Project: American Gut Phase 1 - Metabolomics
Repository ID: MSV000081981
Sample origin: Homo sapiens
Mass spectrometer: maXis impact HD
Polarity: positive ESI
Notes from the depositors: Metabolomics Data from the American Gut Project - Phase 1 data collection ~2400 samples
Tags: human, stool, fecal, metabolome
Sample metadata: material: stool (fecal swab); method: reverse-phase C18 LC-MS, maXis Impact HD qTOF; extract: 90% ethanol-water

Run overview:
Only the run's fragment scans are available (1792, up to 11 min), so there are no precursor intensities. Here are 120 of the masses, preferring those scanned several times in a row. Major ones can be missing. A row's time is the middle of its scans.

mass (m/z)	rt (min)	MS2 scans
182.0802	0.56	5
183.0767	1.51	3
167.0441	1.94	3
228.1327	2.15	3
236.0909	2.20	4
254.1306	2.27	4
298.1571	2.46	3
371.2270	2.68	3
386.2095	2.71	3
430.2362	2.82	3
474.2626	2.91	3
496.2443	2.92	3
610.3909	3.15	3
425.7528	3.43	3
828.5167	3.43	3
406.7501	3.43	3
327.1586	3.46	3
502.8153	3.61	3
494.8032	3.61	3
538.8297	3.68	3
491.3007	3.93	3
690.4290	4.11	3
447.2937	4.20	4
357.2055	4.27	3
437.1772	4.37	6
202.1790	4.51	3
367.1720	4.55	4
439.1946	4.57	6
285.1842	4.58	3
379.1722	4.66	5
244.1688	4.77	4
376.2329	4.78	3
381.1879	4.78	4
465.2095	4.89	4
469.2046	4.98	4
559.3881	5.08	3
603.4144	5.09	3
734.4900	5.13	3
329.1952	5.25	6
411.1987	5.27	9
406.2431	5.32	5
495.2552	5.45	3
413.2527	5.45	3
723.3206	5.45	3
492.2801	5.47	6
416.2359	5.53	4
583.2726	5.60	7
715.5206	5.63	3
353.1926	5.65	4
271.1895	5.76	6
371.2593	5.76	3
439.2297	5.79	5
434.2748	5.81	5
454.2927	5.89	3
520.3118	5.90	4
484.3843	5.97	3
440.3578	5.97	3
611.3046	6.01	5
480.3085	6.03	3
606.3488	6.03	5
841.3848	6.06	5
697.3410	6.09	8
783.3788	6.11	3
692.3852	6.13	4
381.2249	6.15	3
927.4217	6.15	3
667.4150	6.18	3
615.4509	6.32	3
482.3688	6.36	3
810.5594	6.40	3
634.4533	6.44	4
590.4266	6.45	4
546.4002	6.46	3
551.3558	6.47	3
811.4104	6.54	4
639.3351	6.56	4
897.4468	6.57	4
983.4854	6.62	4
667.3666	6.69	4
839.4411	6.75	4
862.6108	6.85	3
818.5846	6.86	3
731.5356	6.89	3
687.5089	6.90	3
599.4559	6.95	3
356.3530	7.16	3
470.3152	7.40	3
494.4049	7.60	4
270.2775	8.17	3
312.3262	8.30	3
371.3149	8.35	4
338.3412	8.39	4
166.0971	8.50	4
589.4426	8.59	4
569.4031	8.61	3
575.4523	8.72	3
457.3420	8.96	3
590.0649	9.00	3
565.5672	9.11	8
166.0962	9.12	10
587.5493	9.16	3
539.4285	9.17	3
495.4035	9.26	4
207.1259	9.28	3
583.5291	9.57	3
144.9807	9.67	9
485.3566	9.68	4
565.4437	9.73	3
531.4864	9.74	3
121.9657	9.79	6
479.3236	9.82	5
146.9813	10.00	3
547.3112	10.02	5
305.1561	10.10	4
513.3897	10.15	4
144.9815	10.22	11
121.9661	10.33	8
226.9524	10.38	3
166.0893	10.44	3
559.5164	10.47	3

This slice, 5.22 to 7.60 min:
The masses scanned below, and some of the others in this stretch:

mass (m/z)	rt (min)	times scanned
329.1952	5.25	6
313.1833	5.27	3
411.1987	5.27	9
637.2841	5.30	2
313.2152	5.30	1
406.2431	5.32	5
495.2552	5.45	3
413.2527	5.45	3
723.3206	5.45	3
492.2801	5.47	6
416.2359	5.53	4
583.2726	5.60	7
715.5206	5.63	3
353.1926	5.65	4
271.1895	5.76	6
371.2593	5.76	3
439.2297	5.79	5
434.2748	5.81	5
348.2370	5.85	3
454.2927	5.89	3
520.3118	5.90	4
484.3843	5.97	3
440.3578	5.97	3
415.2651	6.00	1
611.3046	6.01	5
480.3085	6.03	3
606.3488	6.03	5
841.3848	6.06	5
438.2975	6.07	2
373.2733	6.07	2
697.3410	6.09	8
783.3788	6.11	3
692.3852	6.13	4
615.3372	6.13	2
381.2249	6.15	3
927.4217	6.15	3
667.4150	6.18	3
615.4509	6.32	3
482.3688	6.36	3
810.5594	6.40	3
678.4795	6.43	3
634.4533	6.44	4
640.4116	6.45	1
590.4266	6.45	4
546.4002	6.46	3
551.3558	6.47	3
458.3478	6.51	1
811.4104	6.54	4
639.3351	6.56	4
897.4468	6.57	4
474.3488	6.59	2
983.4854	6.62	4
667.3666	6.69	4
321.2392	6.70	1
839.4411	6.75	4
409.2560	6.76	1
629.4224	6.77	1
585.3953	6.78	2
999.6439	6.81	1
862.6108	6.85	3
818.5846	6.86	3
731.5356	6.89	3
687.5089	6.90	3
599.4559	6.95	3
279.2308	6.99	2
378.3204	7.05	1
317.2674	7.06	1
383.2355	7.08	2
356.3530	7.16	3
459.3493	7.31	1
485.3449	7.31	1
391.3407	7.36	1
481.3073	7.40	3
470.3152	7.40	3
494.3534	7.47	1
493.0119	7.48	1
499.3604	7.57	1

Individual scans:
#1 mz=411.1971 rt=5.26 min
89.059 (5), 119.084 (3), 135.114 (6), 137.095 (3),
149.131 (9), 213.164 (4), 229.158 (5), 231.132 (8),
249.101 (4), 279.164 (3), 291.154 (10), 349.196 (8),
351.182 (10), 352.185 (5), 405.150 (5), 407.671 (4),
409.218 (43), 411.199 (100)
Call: Best ion formula, uncertain: C19H32NaO8+. A better scan would help confirm this.

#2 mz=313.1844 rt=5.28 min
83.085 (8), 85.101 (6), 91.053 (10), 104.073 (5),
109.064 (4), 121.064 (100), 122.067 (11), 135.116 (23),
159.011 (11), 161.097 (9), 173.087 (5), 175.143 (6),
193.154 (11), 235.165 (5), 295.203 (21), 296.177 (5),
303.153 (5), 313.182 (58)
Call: Ion C17H29O3S+, likely [M+H]+ of C17H28O3S; structure open. A better scan would help confirm this.
Peak assignments: 313.182 = precursor | 135.116 = C10H15+ | 121.064 = C8H9O+ | 109.064 = C7H9O+ | 91.053 = C7H7+ | 85.101 = C6H13+ | 83.085 = C6H11+

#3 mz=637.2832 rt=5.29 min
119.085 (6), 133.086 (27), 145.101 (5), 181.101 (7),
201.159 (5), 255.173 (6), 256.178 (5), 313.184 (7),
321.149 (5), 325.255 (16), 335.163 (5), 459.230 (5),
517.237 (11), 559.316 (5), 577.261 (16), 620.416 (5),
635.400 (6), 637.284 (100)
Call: Best ion formula, uncertain: C30H46NaO13+.
Peak assignments: 637.284 = precursor | 459.230 = C24H36NaO7+ | 335.163 = C22H23O3+ | 321.149 = C12H26NaO8+ | 313.184 = C13H29O8+ | 256.178 = C16H25NaO+• | 255.173 = C18H23O+ | 181.101 = C14H13+ | 145.101 = C11H13+ | 133.086 = C6H13O3+ | 119.085 = C9H11+

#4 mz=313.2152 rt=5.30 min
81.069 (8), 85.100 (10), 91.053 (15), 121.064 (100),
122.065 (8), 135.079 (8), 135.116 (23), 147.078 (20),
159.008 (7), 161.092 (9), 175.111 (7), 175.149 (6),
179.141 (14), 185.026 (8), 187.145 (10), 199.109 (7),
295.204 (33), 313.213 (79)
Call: Ion C21H29O2+, likely [M+H]+ of C21H28O2; structure open.
Ranked candidates for C21H28O2 [M+H]+: 0.48 Delta(1)-progesterone, CC(=O)C1CCC2C3CCC4=CC(=O)C=CC4(C)C3CCC12C | 0.05 CCCC12CCC3C(CCC4=CC(=O)C=CC43C)C1CCC2=O | 0.05 18-hydroxypregna-1,4,20-trien-3-one, C=CC1CCC2C3CCC4=CC(=O)C=CC4(C)C3CCC12CO | 0.42 not listed
Peak assignments: 313.213 = precursor | 295.204 = C21H27O+ loss of H2O | 179.141 = C12H19O+ | 175.111 = C12H15O+ | 135.116 = C10H15+ | 121.064 = C8H9O+ | 91.053 = C7H7+ | 85.100 = C6H13+ | 81.069 = C6H9+

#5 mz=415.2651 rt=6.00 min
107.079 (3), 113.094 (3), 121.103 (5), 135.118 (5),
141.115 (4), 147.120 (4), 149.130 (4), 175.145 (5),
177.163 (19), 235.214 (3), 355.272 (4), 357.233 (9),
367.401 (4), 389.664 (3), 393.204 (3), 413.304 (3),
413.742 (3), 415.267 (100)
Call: No confident match or formula.

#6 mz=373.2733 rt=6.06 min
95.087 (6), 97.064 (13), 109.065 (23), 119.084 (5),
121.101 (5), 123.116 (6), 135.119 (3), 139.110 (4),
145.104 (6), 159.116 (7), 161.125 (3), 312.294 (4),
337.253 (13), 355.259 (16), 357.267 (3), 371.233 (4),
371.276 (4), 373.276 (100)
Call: By mass alone: 159.116 C12H15+, 123.116 C9H15+, 121.101 C9H13+, 119.084 C9H11+.

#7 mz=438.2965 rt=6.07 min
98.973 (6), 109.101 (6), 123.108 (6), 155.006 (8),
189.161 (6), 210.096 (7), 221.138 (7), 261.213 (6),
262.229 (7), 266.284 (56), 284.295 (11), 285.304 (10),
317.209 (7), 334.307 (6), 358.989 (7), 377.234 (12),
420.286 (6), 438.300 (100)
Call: Mass differences fit H2O to 420.286. By mass alone: 109.101 C8H13+.

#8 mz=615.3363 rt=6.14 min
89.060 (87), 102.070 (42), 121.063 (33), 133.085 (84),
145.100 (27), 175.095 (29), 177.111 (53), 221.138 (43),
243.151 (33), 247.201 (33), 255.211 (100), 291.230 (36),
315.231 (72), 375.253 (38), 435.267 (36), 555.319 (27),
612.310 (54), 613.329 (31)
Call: Mass differences fit C12H20O10 to 291.230. By mass alone: 145.100 C11H13+, 89.060 C4H9O2+. Commonly read as 89.060 (polyethylene glycol unit), though other structures fit.

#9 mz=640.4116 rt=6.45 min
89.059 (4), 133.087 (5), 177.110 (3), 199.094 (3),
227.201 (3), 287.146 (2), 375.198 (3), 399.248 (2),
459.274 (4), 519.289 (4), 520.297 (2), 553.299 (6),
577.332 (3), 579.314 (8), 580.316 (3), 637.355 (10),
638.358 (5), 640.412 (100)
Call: Best ion formula, uncertain: C35H59O10+. What was isolated is the M+1 isotope of that ion.

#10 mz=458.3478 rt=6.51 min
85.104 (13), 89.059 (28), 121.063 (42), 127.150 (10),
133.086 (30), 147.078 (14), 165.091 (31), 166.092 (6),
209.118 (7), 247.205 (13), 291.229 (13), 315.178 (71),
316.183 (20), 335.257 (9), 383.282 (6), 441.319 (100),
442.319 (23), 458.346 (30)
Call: Ion C25H48NO6+, likely [M+NH4]+ of C25H44O6; structure open. A better scan would help confirm this.
Ranked candidates for C25H44O6 [M+NH4]+: 0.34 CCCCCCC(C)(C)c1ccc(OCCOCCOCCOCCOCCO)cc1 | 0.04 CCCCCCCCCc1ccc(OCCOCCOCCOCCOCCO)cc1 | 0.03 CCCCCC(C)(CC)c1ccc(OCCOCCOCCOCCOCCO)cc1 | 0.59 not listed
Peak assignments: 458.346 = precursor | 441.319 = C25H45O6+ loss of NH3 | 315.178 = C16H27O6+ | 247.205 = C17H27O+ | 165.091 = C10H13O2+ | 121.063 = C8H9O+

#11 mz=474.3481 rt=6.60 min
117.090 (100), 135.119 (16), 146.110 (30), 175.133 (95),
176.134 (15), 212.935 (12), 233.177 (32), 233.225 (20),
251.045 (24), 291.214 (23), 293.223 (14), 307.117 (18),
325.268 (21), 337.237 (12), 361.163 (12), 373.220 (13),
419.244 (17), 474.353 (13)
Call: Unknown.

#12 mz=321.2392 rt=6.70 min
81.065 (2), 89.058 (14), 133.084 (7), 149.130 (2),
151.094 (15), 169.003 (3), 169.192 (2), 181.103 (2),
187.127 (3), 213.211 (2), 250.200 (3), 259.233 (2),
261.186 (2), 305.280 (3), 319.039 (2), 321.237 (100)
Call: Best ion formula, uncertain: C18H34NaO3+. A better scan would help confirm this.

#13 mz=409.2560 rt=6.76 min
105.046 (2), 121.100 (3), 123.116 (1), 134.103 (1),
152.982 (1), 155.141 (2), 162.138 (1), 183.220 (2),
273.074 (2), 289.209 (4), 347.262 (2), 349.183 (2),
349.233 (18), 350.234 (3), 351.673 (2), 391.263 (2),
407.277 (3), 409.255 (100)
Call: Best ion formula, uncertain: C21H38NaO6+.
Ranked candidates for C21H38O6 [M+Na]+: 0.20 8-acetyloxy-2,2,14,14-tetramethylpentadecanedioic acid, CC(=O)OC(CCCCCC(C)(C)C(=O)O)CCCCCC(C)(C)C(=O)O | 0.80 not listed
Peak assignments: 409.255 = precursor | 349.233 = C19H34NaO4+ loss of C2H4O2 | 123.116 = C9H15+ | 121.100 = C9H13+

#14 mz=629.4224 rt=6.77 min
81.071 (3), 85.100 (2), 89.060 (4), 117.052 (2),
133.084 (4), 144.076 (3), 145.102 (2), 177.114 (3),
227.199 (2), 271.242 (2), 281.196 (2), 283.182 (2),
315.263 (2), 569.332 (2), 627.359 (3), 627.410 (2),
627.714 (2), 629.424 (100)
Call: Best ion formula, uncertain: C34H61O10+. A better scan would help confirm this.

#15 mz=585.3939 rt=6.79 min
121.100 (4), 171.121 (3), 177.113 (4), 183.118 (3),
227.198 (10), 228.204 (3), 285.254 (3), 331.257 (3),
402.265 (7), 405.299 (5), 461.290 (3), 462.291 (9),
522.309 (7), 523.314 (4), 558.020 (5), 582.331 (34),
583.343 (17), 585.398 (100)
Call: By mass alone: 121.100 C9H13+.

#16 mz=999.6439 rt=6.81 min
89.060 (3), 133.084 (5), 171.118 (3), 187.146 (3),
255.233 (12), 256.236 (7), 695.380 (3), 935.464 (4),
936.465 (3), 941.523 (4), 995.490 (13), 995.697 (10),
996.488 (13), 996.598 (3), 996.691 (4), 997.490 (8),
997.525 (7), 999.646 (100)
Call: Best ion formula, uncertain: C48H96NaO19+. Another ion of the same compound would help confirm this.

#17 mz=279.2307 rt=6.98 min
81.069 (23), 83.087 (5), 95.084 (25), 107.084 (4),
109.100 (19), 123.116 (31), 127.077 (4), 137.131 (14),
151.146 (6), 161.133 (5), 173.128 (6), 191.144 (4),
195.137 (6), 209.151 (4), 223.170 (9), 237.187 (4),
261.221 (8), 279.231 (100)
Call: The ion is C18H31O2+. A better scan would help confirm this.
Peak assignments: 279.231 = precursor | 261.221 = C18H29O+ loss of H2O | 195.137 = C12H19O2+ loss of C6H12 | 137.131 = C10H17+ | 123.116 = C9H15+ | 109.100 = C8H13+ | 107.084 = C8H11+ | 81.069 = C6H9+

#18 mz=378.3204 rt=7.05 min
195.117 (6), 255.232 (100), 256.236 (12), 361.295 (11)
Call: Ion C20H44NO5+, likely [M+NH4]+ of C20H40O5; structure open. Much of the strong signal is not assigned to this ion.

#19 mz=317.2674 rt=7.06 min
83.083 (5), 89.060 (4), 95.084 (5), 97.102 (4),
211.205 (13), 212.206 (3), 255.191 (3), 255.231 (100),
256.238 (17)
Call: [M+H]+ of C18H36O4; probably 2-(2-hydroxyethoxy)ethyl tetradecanoate, CCCCCCCCCCCCCC(=O)OCCOCCO or a near isomer. Class: Fatty Acyls.
Peak assignments: 255.231 = C16H31O2+ loss of C2H6O2 | 211.205 = C14H27O+ | 97.102 = C7H13+ | 95.084 = C7H11+

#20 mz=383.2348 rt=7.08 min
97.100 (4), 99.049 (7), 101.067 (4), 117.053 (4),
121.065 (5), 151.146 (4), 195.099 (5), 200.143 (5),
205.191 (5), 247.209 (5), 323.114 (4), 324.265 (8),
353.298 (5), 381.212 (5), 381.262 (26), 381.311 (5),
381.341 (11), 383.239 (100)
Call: By mass alone: 117.053 C5H9O3+, 97.100 C7H13+.

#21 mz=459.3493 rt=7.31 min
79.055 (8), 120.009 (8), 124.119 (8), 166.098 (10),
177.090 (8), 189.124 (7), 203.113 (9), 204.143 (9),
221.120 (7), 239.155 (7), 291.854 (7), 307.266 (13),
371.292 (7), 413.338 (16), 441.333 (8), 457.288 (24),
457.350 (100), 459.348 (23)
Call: Best ion formula, uncertain: C29H47O4+. A better scan would help confirm this.

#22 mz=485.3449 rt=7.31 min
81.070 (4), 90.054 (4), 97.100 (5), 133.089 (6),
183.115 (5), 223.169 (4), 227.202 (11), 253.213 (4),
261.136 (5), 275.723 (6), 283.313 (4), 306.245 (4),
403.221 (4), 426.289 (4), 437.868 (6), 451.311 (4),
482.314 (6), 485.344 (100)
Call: By mass alone: 97.100 C7H13+, 90.054 C3H8NO2+, 81.070 C6H9+.

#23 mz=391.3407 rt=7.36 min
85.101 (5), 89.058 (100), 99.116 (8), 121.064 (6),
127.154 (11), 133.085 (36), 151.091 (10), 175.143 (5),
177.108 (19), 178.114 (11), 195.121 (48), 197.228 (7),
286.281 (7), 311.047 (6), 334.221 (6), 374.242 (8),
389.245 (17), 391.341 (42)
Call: Ion C22H47O5+, likely [M+H]+ of C22H46O5; structure open. A better scan would help confirm this.
Ranked candidates for C22H46O5 [M+H]+: 0.39 2-[2-[2-(2-tetradecoxyethoxy)ethoxy]ethoxy]ethanol, CCCCCCCCCCCCCCOCCOCCOCCOCCO | 0.61 not listed
Peak assignments: 391.341 = precursor | 195.121 = C8H19O5+ | 121.064 = C8H9O+ | 99.116 = C7H15+ | 85.101 = C6H13+

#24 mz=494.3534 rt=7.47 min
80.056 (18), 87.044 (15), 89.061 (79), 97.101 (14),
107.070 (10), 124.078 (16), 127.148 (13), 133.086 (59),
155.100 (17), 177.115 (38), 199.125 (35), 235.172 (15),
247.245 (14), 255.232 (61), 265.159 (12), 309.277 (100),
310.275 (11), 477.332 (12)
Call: By mass alone: 133.086 C6H13O3+, 127.148 C9H19+, 107.070 C4H11O3+, 97.101 C7H13+, 87.044 C4H7O2+. Commonly read as 133.086 (polyethylene glycol unit), though other structures fit.

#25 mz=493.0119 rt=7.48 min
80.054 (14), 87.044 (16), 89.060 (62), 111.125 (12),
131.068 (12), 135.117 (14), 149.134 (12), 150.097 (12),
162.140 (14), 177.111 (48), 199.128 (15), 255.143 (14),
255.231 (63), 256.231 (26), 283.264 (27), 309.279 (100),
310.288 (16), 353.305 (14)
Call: By mass alone: 89.060 C4H9O2+, 87.044 C4H7O2+. Commonly read as 89.060 (polyethylene glycol unit), though other structures fit.

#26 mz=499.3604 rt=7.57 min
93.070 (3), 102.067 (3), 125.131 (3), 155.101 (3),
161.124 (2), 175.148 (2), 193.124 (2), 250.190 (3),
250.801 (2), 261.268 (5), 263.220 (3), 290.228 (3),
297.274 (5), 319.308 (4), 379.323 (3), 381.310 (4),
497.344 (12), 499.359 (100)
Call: The ion is C26H52NaO7+. Another ion of the same compound would help confirm this.

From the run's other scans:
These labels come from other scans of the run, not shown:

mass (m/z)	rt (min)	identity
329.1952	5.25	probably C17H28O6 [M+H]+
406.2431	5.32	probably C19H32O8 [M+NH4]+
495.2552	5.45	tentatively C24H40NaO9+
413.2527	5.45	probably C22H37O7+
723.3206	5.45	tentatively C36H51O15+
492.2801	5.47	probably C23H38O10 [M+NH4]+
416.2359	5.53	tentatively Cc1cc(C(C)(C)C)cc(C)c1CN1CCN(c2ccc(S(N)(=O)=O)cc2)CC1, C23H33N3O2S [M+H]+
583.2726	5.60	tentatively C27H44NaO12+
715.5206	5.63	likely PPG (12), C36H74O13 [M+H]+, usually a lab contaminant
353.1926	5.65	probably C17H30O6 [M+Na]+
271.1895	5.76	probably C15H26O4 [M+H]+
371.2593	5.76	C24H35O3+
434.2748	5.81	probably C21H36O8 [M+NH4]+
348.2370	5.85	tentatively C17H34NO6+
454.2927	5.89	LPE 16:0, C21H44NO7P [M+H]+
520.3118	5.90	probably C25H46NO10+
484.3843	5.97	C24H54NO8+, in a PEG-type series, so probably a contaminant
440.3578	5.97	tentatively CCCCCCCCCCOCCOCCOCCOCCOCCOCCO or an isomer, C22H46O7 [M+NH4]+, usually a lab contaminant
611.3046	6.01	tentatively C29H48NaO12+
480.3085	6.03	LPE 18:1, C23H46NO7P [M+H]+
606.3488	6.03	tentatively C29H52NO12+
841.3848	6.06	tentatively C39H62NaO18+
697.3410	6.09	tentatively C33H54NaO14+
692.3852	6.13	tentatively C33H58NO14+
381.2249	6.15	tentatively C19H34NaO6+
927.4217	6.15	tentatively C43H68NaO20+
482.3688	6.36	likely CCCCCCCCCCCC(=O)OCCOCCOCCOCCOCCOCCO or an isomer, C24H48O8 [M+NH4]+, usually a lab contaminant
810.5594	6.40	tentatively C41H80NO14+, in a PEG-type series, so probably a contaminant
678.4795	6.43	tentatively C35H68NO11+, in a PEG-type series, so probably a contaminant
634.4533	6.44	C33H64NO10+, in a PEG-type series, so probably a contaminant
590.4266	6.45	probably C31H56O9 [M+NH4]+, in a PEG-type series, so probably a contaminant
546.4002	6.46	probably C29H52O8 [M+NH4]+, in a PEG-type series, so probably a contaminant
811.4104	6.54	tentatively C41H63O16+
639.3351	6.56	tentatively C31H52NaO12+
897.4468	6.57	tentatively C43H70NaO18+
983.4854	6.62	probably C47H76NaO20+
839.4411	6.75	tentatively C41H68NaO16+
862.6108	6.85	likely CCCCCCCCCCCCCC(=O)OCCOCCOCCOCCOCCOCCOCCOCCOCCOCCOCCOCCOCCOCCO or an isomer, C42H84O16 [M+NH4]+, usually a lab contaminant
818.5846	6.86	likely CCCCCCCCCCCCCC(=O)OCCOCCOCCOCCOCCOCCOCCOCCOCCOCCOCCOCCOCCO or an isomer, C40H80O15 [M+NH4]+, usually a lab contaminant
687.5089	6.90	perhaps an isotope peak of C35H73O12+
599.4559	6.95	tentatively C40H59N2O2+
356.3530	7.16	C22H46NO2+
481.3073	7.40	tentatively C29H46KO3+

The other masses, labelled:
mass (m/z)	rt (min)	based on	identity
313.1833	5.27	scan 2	probably C17H28O3S [M+H]+
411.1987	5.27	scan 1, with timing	probably [M+Na]+ of the molecule that gives 406.2431 (C19H32O8)
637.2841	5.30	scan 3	tentatively C30H46NaO13+
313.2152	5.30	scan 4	probably C21H28O2 [M+H]+
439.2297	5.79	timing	probably [M+Na]+ of the molecule that gives 434.2748 (C21H36O8)
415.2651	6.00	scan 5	unknown
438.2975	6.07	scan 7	unknown
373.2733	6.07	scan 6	unknown
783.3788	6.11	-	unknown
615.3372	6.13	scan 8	unknown
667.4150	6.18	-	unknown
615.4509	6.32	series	probably a PEG-type polymer or detergent, one of a series 44.026 Da apart in neutral mass
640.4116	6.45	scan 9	perhaps an isotope peak of C35H59O10+
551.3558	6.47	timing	probably [M+Na]+ of the molecule that gives 546.4002 (C29H52O8), in a PEG-type series, so probably a contaminant
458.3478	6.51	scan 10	probably C25H44O6 [M+NH4]+, in a PEG-type series, so probably a contaminant
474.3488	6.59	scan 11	unknown
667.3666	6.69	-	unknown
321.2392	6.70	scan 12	tentatively C18H34NaO3+
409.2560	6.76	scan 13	tentatively C21H38NaO6+
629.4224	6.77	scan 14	tentatively C34H61O10+
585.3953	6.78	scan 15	unknown
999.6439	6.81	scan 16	tentatively C48H96NaO19+
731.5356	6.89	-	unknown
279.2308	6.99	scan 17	probably C18H31O2+
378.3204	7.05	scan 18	probably C20H40O5 [M+NH4]+ (the spectrum may be mixed)
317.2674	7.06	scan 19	likely 2-(2-hydroxyethoxy)ethyl tetradecanoate or an isomer, C18H36O4 [M+H]+, usually a lab contaminant
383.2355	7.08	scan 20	unknown
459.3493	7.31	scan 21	tentatively C29H47O4+
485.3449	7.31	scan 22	unknown
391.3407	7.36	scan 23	probably C22H46O5 [M+H]+
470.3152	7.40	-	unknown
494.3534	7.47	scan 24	unknown
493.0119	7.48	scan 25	unknown
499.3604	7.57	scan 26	probably C26H52NaO7+

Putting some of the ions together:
- At 5.32 min, 2 masses probably come from one molecule, C19H32O8: 406.2431 [M+NH4]+ and 411.1987 [M+Na]+.
- At 5.81 min, 2 masses probably come from one molecule, C21H36O8: 434.2748 [M+NH4]+ and 439.2297 [M+Na]+.
- At 6.46 min, 2 masses probably come from one molecule, C29H52O8, in a PEG-type series, so probably a contaminant: 546.4002 [M+NH4]+ and 551.3558 [M+Na]+.